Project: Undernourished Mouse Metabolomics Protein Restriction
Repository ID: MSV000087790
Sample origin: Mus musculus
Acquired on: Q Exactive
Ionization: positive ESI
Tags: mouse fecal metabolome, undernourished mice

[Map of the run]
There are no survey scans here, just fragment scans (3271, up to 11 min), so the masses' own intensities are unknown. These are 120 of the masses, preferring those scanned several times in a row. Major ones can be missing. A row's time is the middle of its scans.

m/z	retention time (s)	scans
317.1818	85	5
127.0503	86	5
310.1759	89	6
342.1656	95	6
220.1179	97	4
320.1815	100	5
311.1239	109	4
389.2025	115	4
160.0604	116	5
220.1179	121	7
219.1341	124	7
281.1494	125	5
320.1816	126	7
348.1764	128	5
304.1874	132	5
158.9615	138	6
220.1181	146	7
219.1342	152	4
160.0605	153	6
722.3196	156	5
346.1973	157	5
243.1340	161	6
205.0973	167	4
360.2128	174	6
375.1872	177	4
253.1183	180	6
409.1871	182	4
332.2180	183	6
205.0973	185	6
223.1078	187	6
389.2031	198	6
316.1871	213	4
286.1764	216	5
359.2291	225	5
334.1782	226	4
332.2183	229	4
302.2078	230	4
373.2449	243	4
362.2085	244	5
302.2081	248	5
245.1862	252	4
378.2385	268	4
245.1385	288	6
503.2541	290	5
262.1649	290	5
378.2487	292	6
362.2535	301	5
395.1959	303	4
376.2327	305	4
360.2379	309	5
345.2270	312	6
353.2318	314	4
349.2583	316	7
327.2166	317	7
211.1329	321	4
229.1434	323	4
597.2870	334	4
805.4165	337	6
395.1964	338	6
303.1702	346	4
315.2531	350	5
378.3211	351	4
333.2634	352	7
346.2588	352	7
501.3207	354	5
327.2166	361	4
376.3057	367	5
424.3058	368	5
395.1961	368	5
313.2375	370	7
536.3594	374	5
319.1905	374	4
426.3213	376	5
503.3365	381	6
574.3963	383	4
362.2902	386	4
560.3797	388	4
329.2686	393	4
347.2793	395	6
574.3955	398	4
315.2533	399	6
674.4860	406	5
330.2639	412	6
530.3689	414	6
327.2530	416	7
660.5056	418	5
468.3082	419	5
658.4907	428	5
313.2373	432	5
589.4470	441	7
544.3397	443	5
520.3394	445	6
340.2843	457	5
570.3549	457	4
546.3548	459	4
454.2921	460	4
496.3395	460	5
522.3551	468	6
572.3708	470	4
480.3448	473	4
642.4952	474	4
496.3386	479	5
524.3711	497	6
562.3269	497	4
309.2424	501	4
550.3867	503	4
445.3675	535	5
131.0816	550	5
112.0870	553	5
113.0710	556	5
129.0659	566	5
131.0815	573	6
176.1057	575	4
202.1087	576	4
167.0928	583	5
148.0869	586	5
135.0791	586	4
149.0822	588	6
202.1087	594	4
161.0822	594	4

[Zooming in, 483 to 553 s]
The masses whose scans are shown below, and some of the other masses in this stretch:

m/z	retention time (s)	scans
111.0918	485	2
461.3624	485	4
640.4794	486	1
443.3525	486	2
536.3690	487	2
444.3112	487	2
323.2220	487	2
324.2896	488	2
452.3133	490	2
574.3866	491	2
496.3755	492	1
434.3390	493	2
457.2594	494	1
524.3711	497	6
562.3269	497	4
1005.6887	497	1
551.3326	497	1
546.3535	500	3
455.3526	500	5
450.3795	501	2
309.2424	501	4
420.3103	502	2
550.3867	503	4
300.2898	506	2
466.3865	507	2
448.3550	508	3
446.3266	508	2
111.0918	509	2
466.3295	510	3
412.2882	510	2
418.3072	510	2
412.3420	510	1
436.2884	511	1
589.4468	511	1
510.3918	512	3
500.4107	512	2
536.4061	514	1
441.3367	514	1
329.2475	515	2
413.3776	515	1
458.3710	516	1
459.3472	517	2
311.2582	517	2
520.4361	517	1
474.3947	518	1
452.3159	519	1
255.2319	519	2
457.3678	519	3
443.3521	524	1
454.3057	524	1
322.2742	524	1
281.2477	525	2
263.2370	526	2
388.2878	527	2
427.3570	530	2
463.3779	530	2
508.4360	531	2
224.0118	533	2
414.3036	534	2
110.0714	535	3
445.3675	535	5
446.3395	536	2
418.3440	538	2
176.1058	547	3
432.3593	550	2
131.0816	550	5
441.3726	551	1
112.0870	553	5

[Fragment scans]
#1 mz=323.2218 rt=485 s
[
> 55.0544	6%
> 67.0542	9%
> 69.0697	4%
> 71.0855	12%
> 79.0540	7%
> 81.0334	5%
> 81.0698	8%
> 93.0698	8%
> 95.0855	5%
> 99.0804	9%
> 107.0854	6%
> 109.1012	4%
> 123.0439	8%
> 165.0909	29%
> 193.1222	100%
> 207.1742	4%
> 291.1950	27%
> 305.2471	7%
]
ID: Ion C19H31O4+, likely [M+H]+ of C19H30O4; structure open.
Peak formulas, by exact mass: 291.1950 C18H27O3+; 193.1222 C12H17O2+; 165.0909 C10H13O2+; 123.0439 C7H7O2+; 107.0854 C8H11+; 99.0804 C6H11O+; 95.0855 C7H11+; 93.0698 C7H9+; 81.0698 C6H9+; 81.0334 C5H5O+; 79.0540 C6H7+; 71.0855 C5H11+; 69.0697 C5H9+; 67.0542 C5H7+; 55.0544 C4H7+

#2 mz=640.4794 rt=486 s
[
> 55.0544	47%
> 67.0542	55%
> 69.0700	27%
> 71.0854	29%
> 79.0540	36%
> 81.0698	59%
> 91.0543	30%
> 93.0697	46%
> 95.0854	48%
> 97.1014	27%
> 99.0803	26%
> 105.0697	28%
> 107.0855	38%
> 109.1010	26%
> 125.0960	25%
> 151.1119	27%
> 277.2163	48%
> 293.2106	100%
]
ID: Ion C36H66NO8+, likely [M+NH4]+ of C36H62O8; structure open.
Peak formulas, by exact mass: 293.2106 C18H29O3+; 277.2163 C18H29O2+; 151.1119 C10H15O+; 125.0960 C8H13O+; 109.1010 C8H13+; 107.0855 C8H11+; 105.0697 C8H9+; 99.0803 C6H11O+; 97.1014 C7H13+; 95.0854 C7H11+; 93.0697 C7H9+; 91.0543 C7H7+; 81.0698 C6H9+; 79.0540 C6H7+; 71.0854 C5H11+; 69.0700 C5H9+; 67.0542 C5H7+; 55.0544 C4H7+

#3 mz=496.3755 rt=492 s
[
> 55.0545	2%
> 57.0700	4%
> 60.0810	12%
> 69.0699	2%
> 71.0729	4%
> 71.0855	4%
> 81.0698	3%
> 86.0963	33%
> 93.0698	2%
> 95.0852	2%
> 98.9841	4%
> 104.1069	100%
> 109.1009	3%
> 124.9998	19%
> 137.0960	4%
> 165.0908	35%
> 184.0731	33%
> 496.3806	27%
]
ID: A weak lead: LPC O-17:0, C25H54NO6P, [M+H]+.
Peak formulas, by exact mass: 496.3806 C25H55NO6P+ precursor; 184.0731 C5H15NO4P+; 165.0908 C10H13O2+; 124.9998 C2H6O4P+; 104.1069 C5H14NO+; 98.9841 H4O4P+; 86.0963 C5H12N+; 60.0810 C3H10N+

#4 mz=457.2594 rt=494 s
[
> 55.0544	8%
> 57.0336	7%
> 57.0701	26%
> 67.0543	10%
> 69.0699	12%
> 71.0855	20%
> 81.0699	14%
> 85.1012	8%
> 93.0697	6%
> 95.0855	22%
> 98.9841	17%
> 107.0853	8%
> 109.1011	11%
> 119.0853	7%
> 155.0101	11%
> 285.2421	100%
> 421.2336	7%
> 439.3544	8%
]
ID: Low-mass fragments fit 119.0853 C9H11+, 109.1011 C8H13+, 107.0853 C8H11+, 95.0855 C7H11+, 93.0697 C7H9+, 85.1012 C6H13+, 81.0699 C6H9+, 71.0855 C5H11+, 69.0699 C5H9+, 67.0543 C5H7+, 57.0701 C4H9+, 57.0336 C3H5O+, 55.0544 C4H7+. Formula candidates: C22H42NaO6S+ 0.21. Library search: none.

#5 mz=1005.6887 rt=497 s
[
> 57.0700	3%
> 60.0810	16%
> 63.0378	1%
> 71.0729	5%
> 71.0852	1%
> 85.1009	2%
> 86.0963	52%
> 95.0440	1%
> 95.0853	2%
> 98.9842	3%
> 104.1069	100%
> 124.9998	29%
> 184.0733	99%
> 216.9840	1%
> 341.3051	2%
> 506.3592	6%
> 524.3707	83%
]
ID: Low-mass fragments fit 104.1069 C5H14NO+, 86.0963 C5H12N+, 60.0810 C3H10N+. Commonly read as 104.1069 (choline), though other structures fit. No confident formula. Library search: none.

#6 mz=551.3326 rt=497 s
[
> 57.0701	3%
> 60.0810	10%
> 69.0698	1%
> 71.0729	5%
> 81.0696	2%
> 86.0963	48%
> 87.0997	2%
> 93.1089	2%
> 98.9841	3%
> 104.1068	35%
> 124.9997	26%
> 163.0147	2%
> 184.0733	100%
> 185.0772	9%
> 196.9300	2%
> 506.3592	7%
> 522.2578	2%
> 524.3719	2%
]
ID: Low-mass fragments fit 104.1068 C5H14NO+, 86.0963 C5H12N+, 60.0810 C3H10N+. Commonly read as 104.1068 (choline), though other structures fit. No confident formula. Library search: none.

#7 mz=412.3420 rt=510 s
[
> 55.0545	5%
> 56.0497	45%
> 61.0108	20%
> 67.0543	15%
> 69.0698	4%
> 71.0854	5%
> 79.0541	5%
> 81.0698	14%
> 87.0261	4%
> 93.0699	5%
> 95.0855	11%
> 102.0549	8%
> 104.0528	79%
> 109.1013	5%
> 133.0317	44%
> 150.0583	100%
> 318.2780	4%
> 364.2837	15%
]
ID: Composition C24H46NO4+; not identified further. This scan alone may not settle the call. Much of the strong signal is not assigned to this ion.

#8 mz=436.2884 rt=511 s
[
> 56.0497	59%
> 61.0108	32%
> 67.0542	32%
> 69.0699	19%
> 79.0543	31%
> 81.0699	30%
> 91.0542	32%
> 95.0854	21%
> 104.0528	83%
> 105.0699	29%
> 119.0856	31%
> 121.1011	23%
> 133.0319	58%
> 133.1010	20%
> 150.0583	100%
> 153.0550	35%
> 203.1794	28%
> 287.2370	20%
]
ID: Ion C25H42NO3S+, likely [M+H]+ of C25H41NO3S; structure open.
Peak formulas, by exact mass: 287.2370 C20H31O+; 203.1794 C15H23+; 153.0550 C8H9O3+; 150.0583 C5H12NO2S+; 133.1010 C10H13+; 133.0319 C5H9O2S+; 121.1011 C9H13+; 119.0856 C9H11+; 105.0699 C8H9+; 104.0528 C4H10NS+; 95.0854 C7H11+; 91.0542 C7H7+; 81.0699 C6H9+; 79.0543 C6H7+; 69.0699 C5H9+; 67.0542 C5H7+; 61.0108 C2H5S+; 56.0497 C3H6N+

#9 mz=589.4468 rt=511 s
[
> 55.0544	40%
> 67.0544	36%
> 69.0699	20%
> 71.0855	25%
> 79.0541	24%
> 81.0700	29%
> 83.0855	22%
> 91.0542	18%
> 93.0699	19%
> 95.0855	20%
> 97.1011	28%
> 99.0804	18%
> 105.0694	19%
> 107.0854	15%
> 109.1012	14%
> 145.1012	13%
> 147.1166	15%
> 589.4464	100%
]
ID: Composition C36H61O6+; not identified further.
Peak formulas, by exact mass: 589.4464 C36H61O6+ precursor; 147.1166 C11H15+; 145.1012 C11H13+; 109.1012 C8H13+; 107.0854 C8H11+; 105.0694 C8H9+; 99.0804 C6H11O+; 97.1011 C7H13+; 95.0855 C7H11+; 93.0699 C7H9+; 91.0542 C7H7+; 83.0855 C6H11+; 81.0700 C6H9+; 79.0541 C6H7+; 71.0855 C5H11+; 69.0699 C5H9+; 67.0544 C5H7+; 55.0544 C4H7+

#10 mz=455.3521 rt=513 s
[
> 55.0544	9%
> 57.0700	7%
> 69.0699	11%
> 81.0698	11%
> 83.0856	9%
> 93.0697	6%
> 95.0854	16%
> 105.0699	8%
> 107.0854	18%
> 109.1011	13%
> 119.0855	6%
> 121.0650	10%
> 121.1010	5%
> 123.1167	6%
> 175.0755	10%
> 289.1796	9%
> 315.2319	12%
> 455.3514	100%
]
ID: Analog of Oleanolic acid (CC1(C)CCC2(C(=O)O)CCC3(C)C(=CCC4C5(C)CCC(O)C(C)(C)C5CCC43C)C2C1); mass difference -2.0157, -H2. (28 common, 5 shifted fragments) Formula C30H46O3, [M+H]+. The formula is firmer than the structure.
Peak formulas, by exact mass: 455.3514 C30H47O3+ precursor; 123.1167 C9H15+; 121.1010 C9H13+; 121.0650 C8H9O+; 119.0855 C9H11+; 109.1011 C8H13+; 107.0854 C8H11+; 105.0699 C8H9+; 95.0854 C7H11+; 93.0697 C7H9+; 83.0856 C6H11+; 81.0698 C6H9+; 69.0699 C5H9+; 57.0700 C4H9+; 55.0544 C4H7+

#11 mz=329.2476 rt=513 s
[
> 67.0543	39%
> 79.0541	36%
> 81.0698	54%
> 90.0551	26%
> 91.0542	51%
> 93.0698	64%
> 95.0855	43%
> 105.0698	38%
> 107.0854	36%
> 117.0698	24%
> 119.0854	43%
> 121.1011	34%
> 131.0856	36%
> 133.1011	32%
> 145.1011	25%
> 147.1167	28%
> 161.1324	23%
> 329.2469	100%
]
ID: Composition C22H33O2+; not identified further.
Peak formulas, by exact mass: 329.2469 C22H33O2+ precursor; 161.1324 C12H17+; 147.1167 C11H15+; 145.1011 C11H13+; 133.1011 C10H13+; 131.0856 C10H11+; 121.1011 C9H13+; 119.0854 C9H11+; 117.0698 C9H9+; 107.0854 C8H11+; 105.0698 C8H9+; 95.0855 C7H11+; 93.0698 C7H9+; 91.0542 C7H7+; 81.0698 C6H9+; 79.0541 C6H7+; 67.0543 C5H7+

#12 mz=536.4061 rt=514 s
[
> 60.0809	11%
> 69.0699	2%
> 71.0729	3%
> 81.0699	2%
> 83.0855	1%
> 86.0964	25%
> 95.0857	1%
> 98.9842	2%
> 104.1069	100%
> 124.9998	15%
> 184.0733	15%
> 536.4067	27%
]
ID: Probably LPC O-20:1, C28H58NO6P, as [M+H]+.
Peak formulas, by exact mass: 536.4067 C28H59NO6P+ precursor; 184.0733 C5H15NO4P+; 124.9998 C2H6O4P+; 104.1069 C5H14NO+; 86.0964 C5H12N+; 60.0809 C3H10N+

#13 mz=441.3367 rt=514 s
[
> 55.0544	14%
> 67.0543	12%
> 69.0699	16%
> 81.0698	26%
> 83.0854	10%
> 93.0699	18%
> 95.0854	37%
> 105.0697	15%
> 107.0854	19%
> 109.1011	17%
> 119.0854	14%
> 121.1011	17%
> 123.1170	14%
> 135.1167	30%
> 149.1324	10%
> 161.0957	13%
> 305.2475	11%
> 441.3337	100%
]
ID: Level 3: related to the [M+H-H2O]+ ion of enoxolone, CC1(C(=O)O)CCC2(C)CCC3(C)C(=CC(=O)C4C5(C)CCC(O)C(C)(C)C5CCC43C)C2C1, with -C (-12.0000 Da). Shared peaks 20, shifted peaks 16. Ion formula C29H45O3+. Treat the relationship as a lead only.
Peak formulas, by exact mass: 441.3337 C29H45O3+ precursor; 161.0957 C11H13O+; 149.1324 C11H17+; 135.1167 C10H15+; 123.1170 C9H15+; 121.1011 C9H13+; 119.0854 C9H11+; 109.1011 C8H13+; 107.0854 C8H11+; 105.0697 C8H9+; 95.0854 C7H11+; 93.0699 C7H9+; 83.0854 C6H11+; 81.0698 C6H9+; 69.0699 C5H9+; 67.0543 C5H7+; 55.0544 C4H7+

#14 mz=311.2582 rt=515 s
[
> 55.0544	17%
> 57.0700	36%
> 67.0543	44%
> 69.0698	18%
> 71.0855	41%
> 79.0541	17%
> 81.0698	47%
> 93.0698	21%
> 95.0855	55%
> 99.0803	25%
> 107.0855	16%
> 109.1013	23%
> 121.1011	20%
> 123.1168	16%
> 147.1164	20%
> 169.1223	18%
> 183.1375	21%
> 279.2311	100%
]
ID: A weak lead: FA 18:2;O methyl ester, C19H34O3, [M+H]+.
Peak formulas, by exact mass: 279.2311 C18H31O2+; 183.1375 C11H19O2+; 169.1223 C10H17O2+; 147.1164 C11H15+; 123.1168 C9H15+; 121.1011 C9H13+; 109.1013 C8H13+; 107.0855 C8H11+; 99.0803 C6H11O+; 95.0855 C7H11+; 93.0698 C7H9+; 81.0698 C6H9+; 79.0541 C6H7+; 71.0855 C5H11+; 69.0698 C5H9+; 67.0543 C5H7+; 57.0700 C4H9+; 55.0544 C4H7+

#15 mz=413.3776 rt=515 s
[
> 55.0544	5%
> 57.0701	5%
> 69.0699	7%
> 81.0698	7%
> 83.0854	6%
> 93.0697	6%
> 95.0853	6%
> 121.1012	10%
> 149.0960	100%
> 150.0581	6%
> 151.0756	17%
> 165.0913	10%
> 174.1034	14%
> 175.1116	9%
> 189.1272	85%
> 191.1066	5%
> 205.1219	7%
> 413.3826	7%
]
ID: Composition C29H49O+; not identified further.
Peak formulas, by exact mass: 189.1272 C13H17O+; 175.1116 C12H15O+; 174.1034 C12H14O+•; 149.0960 C10H13O+; 121.1012 C9H13+; 95.0853 C7H11+; 93.0697 C7H9+; 83.0854 C6H11+; 81.0698 C6H9+; 69.0699 C5H9+; 57.0701 C4H9+; 55.0544 C4H7+

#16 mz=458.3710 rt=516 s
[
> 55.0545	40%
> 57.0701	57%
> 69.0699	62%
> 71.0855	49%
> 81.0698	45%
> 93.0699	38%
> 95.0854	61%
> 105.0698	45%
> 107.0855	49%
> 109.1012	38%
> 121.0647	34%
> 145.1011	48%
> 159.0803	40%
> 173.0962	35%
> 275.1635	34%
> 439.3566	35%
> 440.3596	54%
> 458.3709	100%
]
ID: Composition C30H49O3+; not identified further. What was isolated is the M+1 isotope of that ion.

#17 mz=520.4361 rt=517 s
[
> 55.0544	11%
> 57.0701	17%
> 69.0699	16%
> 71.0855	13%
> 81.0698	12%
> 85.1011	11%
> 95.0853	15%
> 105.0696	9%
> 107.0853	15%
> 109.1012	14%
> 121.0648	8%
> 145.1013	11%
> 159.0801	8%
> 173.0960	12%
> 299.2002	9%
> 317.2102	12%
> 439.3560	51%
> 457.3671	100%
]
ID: Composition C32H58NO4+; not identified further.
Peak formulas, by exact mass: 457.3671 C30H49O3+; 439.3560 C30H47O2+; 173.0960 C12H13O+; 159.0801 C11H11O+; 145.1013 C11H13+; 121.0648 C8H9O+; 109.1012 C8H13+; 107.0853 C8H11+; 105.0696 C8H9+; 95.0853 C7H11+; 85.1011 C6H13+; 81.0698 C6H9+; 71.0855 C5H11+; 69.0699 C5H9+; 57.0701 C4H9+; 55.0544 C4H7+

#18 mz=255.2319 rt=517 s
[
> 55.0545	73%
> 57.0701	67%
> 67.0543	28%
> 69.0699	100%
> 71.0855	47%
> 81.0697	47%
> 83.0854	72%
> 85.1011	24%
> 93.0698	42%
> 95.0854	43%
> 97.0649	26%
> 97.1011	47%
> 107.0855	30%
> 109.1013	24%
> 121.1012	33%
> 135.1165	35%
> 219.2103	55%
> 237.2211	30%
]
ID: Composition C16H31O2+; not identified further.
Peak formulas, by exact mass: 237.2211 C16H29O+; 219.2103 C16H27+; 135.1165 C10H15+; 121.1012 C9H13+; 109.1013 C8H13+; 107.0855 C8H11+; 97.1011 C7H13+; 97.0649 C6H9O+; 95.0854 C7H11+; 93.0698 C7H9+; 85.1011 C6H13+; 83.0854 C6H11+; 81.0697 C6H9+; 71.0855 C5H11+; 69.0699 C5H9+; 67.0543 C5H7+; 57.0701 C4H9+; 55.0545 C4H7+

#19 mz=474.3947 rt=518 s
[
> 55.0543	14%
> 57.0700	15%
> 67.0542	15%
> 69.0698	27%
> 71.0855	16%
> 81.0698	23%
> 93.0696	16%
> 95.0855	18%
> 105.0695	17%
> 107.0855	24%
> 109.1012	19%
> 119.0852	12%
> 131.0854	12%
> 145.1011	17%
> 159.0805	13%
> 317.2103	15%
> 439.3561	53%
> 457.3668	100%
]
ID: Composition C30H52NO3+; not identified further.
Peak formulas, by exact mass: 457.3668 C30H49O3+; 439.3561 C30H47O2+; 317.2103 C20H29O3+; 159.0805 C11H11O+; 145.1011 C11H13+; 131.0854 C10H11+; 119.0852 C9H11+; 109.1012 C8H13+; 107.0855 C8H11+; 105.0695 C8H9+; 95.0855 C7H11+; 93.0696 C7H9+; 81.0698 C6H9+; 71.0855 C5H11+; 69.0698 C5H9+; 67.0542 C5H7+; 57.0700 C4H9+; 55.0543 C4H7+

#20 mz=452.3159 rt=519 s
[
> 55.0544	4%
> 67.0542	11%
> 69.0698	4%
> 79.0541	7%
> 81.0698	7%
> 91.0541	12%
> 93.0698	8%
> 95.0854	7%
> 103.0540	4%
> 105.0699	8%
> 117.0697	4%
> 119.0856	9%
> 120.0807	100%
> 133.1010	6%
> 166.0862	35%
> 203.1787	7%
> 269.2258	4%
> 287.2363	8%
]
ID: Ion C29H42NO3+, likely [M+H]+ of C29H41NO3; structure open.
Peak formulas, by exact mass: 287.2363 C20H31O+; 203.1787 C15H23+; 166.0862 C9H12NO2+; 133.1010 C10H13+; 120.0807 C8H10N+; 119.0856 C9H11+; 105.0699 C8H9+; 103.0540 C8H7+; 95.0854 C7H11+; 93.0698 C7H9+; 91.0541 C7H7+; 81.0698 C6H9+; 79.0541 C6H7+; 67.0542 C5H7+

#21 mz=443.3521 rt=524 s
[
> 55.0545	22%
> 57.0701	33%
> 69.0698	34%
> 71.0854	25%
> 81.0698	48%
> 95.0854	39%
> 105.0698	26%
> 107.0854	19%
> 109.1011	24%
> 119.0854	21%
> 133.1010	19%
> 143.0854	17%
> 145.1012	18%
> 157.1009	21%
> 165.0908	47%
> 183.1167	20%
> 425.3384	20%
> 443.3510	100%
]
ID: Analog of ergocalciferol (C=C1CCC(O)CC1=CC=C1CCCC2(C)C1CCC2C(C)C=CC(C)C(C)C); mass difference +46.0055, +CH2O2. 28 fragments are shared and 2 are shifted. So [M+H]+ of C29H46O3. Treat the relationship as a lead only.
Peak formulas, by exact mass: 443.3510 C29H47O3+ precursor; 165.0908 C10H13O2+; 157.1009 C12H13+; 145.1012 C11H13+; 143.0854 C11H11+; 133.1010 C10H13+; 119.0854 C9H11+; 109.1011 C8H13+; 107.0854 C8H11+; 105.0698 C8H9+; 95.0854 C7H11+; 81.0698 C6H9+; 71.0854 C5H11+; 69.0698 C5H9+; 57.0701 C4H9+; 55.0545 C4H7+

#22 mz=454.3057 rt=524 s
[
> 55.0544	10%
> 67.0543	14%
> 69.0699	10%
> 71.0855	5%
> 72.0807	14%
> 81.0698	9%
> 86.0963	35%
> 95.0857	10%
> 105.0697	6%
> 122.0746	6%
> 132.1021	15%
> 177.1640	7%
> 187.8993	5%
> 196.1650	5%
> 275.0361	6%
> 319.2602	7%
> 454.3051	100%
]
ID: Formula candidates: C27H40N3O3+ 0.55. The first would be C27H39N3O3 as [M+H]+. Under C27H40N3O3+: peaks explained: 177.1640 C13H21+, 132.1021 C6H14NO2+, 105.0697 C8H9+, 95.0857 C7H11+, 86.0963 C5H12N+, 81.0698 C6H9+, 72.0807 C4H10N+, 71.0855 C5H11+, 69.0699 C5H9+, 67.0543 C5H7+, 55.0544 C4H7+. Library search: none.

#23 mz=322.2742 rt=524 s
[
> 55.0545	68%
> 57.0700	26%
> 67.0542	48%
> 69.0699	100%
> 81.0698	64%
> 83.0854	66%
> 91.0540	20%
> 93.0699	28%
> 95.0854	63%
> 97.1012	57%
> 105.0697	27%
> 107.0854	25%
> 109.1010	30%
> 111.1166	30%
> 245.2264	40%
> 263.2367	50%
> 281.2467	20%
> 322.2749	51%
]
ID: Composition C20H36NO2+; not identified further.
Peak formulas, by exact mass: 322.2749 C20H36NO2+ precursor; 281.2467 C18H33O2+; 263.2367 C18H31O+; 245.2264 C18H29+; 111.1166 C8H15+; 109.1010 C8H13+; 107.0854 C8H11+; 105.0697 C8H9+; 97.1012 C7H13+; 95.0854 C7H11+; 93.0699 C7H9+; 91.0540 C7H7+; 83.0854 C6H11+; 81.0698 C6H9+; 69.0699 C5H9+; 67.0542 C5H7+; 57.0700 C4H9+; 55.0545 C4H7+

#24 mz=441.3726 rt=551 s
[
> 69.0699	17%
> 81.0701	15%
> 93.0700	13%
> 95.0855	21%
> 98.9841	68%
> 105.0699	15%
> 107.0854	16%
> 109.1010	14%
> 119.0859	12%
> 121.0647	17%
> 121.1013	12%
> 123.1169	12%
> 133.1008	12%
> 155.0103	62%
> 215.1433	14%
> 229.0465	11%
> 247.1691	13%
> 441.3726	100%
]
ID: Composition C30H49O2+; not identified further. This scan alone may not settle the call.
Peak formulas, by exact mass: 441.3726 C30H49O2+ precursor; 247.1691 C16H23O2+; 215.1433 C15H19O+; 133.1008 C10H13+; 123.1169 C9H15+; 121.1013 C9H13+; 121.0647 C8H9O+; 119.0859 C9H11+; 109.1010 C8H13+; 107.0854 C8H11+; 105.0699 C8H9+; 95.0855 C7H11+; 93.0700 C7H9+; 81.0701 C6H9+; 69.0699 C5H9+
Structure candidates for C30H48O2 [M+H]+, most likely first: 11-oxo-beta-amyrin, CC1(C)CCC2(C)CCC3(C)C(=CC(=O)C4C5(C)CCC(O)C(C)(C)C5CCC43C)C2C1, p=6%; Soyaspongenol C, CC1(C)C=CC2(C)CCC3(C)C(=CCC4C5(C)CCC(O)C(C)(CO)C5CCC43C)C2C1, p=5%; not listed, p=89%

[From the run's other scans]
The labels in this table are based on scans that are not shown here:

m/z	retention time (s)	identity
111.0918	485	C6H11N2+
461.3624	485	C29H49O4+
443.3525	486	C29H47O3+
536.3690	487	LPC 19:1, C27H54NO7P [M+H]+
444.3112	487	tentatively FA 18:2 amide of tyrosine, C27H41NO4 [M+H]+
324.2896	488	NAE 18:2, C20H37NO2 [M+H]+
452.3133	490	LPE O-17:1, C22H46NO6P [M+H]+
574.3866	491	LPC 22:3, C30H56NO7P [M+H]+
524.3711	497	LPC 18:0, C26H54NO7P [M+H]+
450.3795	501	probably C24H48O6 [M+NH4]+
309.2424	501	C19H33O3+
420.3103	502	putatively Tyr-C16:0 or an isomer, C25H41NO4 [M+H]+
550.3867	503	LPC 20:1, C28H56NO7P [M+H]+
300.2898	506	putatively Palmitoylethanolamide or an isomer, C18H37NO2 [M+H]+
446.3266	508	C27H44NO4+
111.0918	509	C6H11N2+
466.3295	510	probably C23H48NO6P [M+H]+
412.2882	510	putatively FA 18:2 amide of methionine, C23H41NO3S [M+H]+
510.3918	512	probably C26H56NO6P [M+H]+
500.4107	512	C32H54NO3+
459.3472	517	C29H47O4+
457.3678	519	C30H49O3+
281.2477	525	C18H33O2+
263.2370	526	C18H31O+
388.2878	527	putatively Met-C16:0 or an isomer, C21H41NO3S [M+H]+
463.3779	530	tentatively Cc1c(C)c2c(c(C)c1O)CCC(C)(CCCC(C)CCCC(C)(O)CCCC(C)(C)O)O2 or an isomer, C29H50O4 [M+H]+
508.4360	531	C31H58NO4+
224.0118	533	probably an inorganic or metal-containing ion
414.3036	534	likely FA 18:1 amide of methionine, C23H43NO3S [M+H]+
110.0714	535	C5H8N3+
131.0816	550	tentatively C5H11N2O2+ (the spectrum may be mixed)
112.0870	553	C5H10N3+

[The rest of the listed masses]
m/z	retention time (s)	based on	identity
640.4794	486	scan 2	probably C36H62O8 [M+NH4]+
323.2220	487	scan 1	probably C19H30O4 [M+H]+
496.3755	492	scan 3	tentatively LPC O-17:0, C25H54NO6P [M+H]+
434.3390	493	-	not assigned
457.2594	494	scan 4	not assigned
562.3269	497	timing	probably [M+K]+ of the molecule that gives 524.3711 (LPC 18:0)
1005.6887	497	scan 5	not assigned
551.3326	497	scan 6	not assigned
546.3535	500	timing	probably [M+Na]+ of the molecule that gives 524.3711 (LPC 18:0)
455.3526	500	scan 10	probably C30H46O3 [M+H]+
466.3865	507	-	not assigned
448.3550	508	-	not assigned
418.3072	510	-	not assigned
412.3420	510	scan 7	probably C24H46NO4+ (the spectrum may be mixed)
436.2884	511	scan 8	probably C25H41NO3S [M+H]+
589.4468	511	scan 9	C36H61O6+
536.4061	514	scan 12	likely LPC O-20:1, C28H58NO6P [M+H]+
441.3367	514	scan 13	C29H45O3+
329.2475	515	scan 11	C22H33O2+
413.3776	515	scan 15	C29H49O+
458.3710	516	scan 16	perhaps an isotope peak of C30H49O3+
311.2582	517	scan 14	tentatively FA 18:2;O methyl ester, C19H34O3 [M+H]+
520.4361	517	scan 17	C32H58NO4+
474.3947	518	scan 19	C30H52NO3+
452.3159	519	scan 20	probably C29H41NO3 [M+H]+
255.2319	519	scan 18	C16H31O2+
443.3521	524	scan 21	probably C29H46O3 [M+H]+
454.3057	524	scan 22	not assigned
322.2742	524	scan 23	C20H36NO2+
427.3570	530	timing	probably [M+H-2H2O]+ of the molecule that gives 463.3779 (C29H50O4)
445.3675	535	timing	probably [M+H-H2O]+ of the molecule that gives 463.3779 (C29H50O4)
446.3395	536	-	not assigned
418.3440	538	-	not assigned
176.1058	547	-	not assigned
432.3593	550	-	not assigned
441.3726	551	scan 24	probably C30H49O2+

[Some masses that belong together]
- At 497 s, 3 masses probably come from one molecule, LPC 18:0 (C26H54NO7P): 524.3711 [M+H]+, 546.3535 [M+Na]+ and 562.3269 [M+K]+.
- At 530 s, 3 masses probably come from one molecule, tentatively Cc1c(C)c2c(c(C)c1O)CCC(C)(CCCC(C)CCCC(C)(O)CCCC(C)(C)O)O2 or an isomer (C29H50O4): 463.3779 [M+H]+, 445.3675 [M+H-H2O]+ and 427.3570 [M+H-2H2O]+.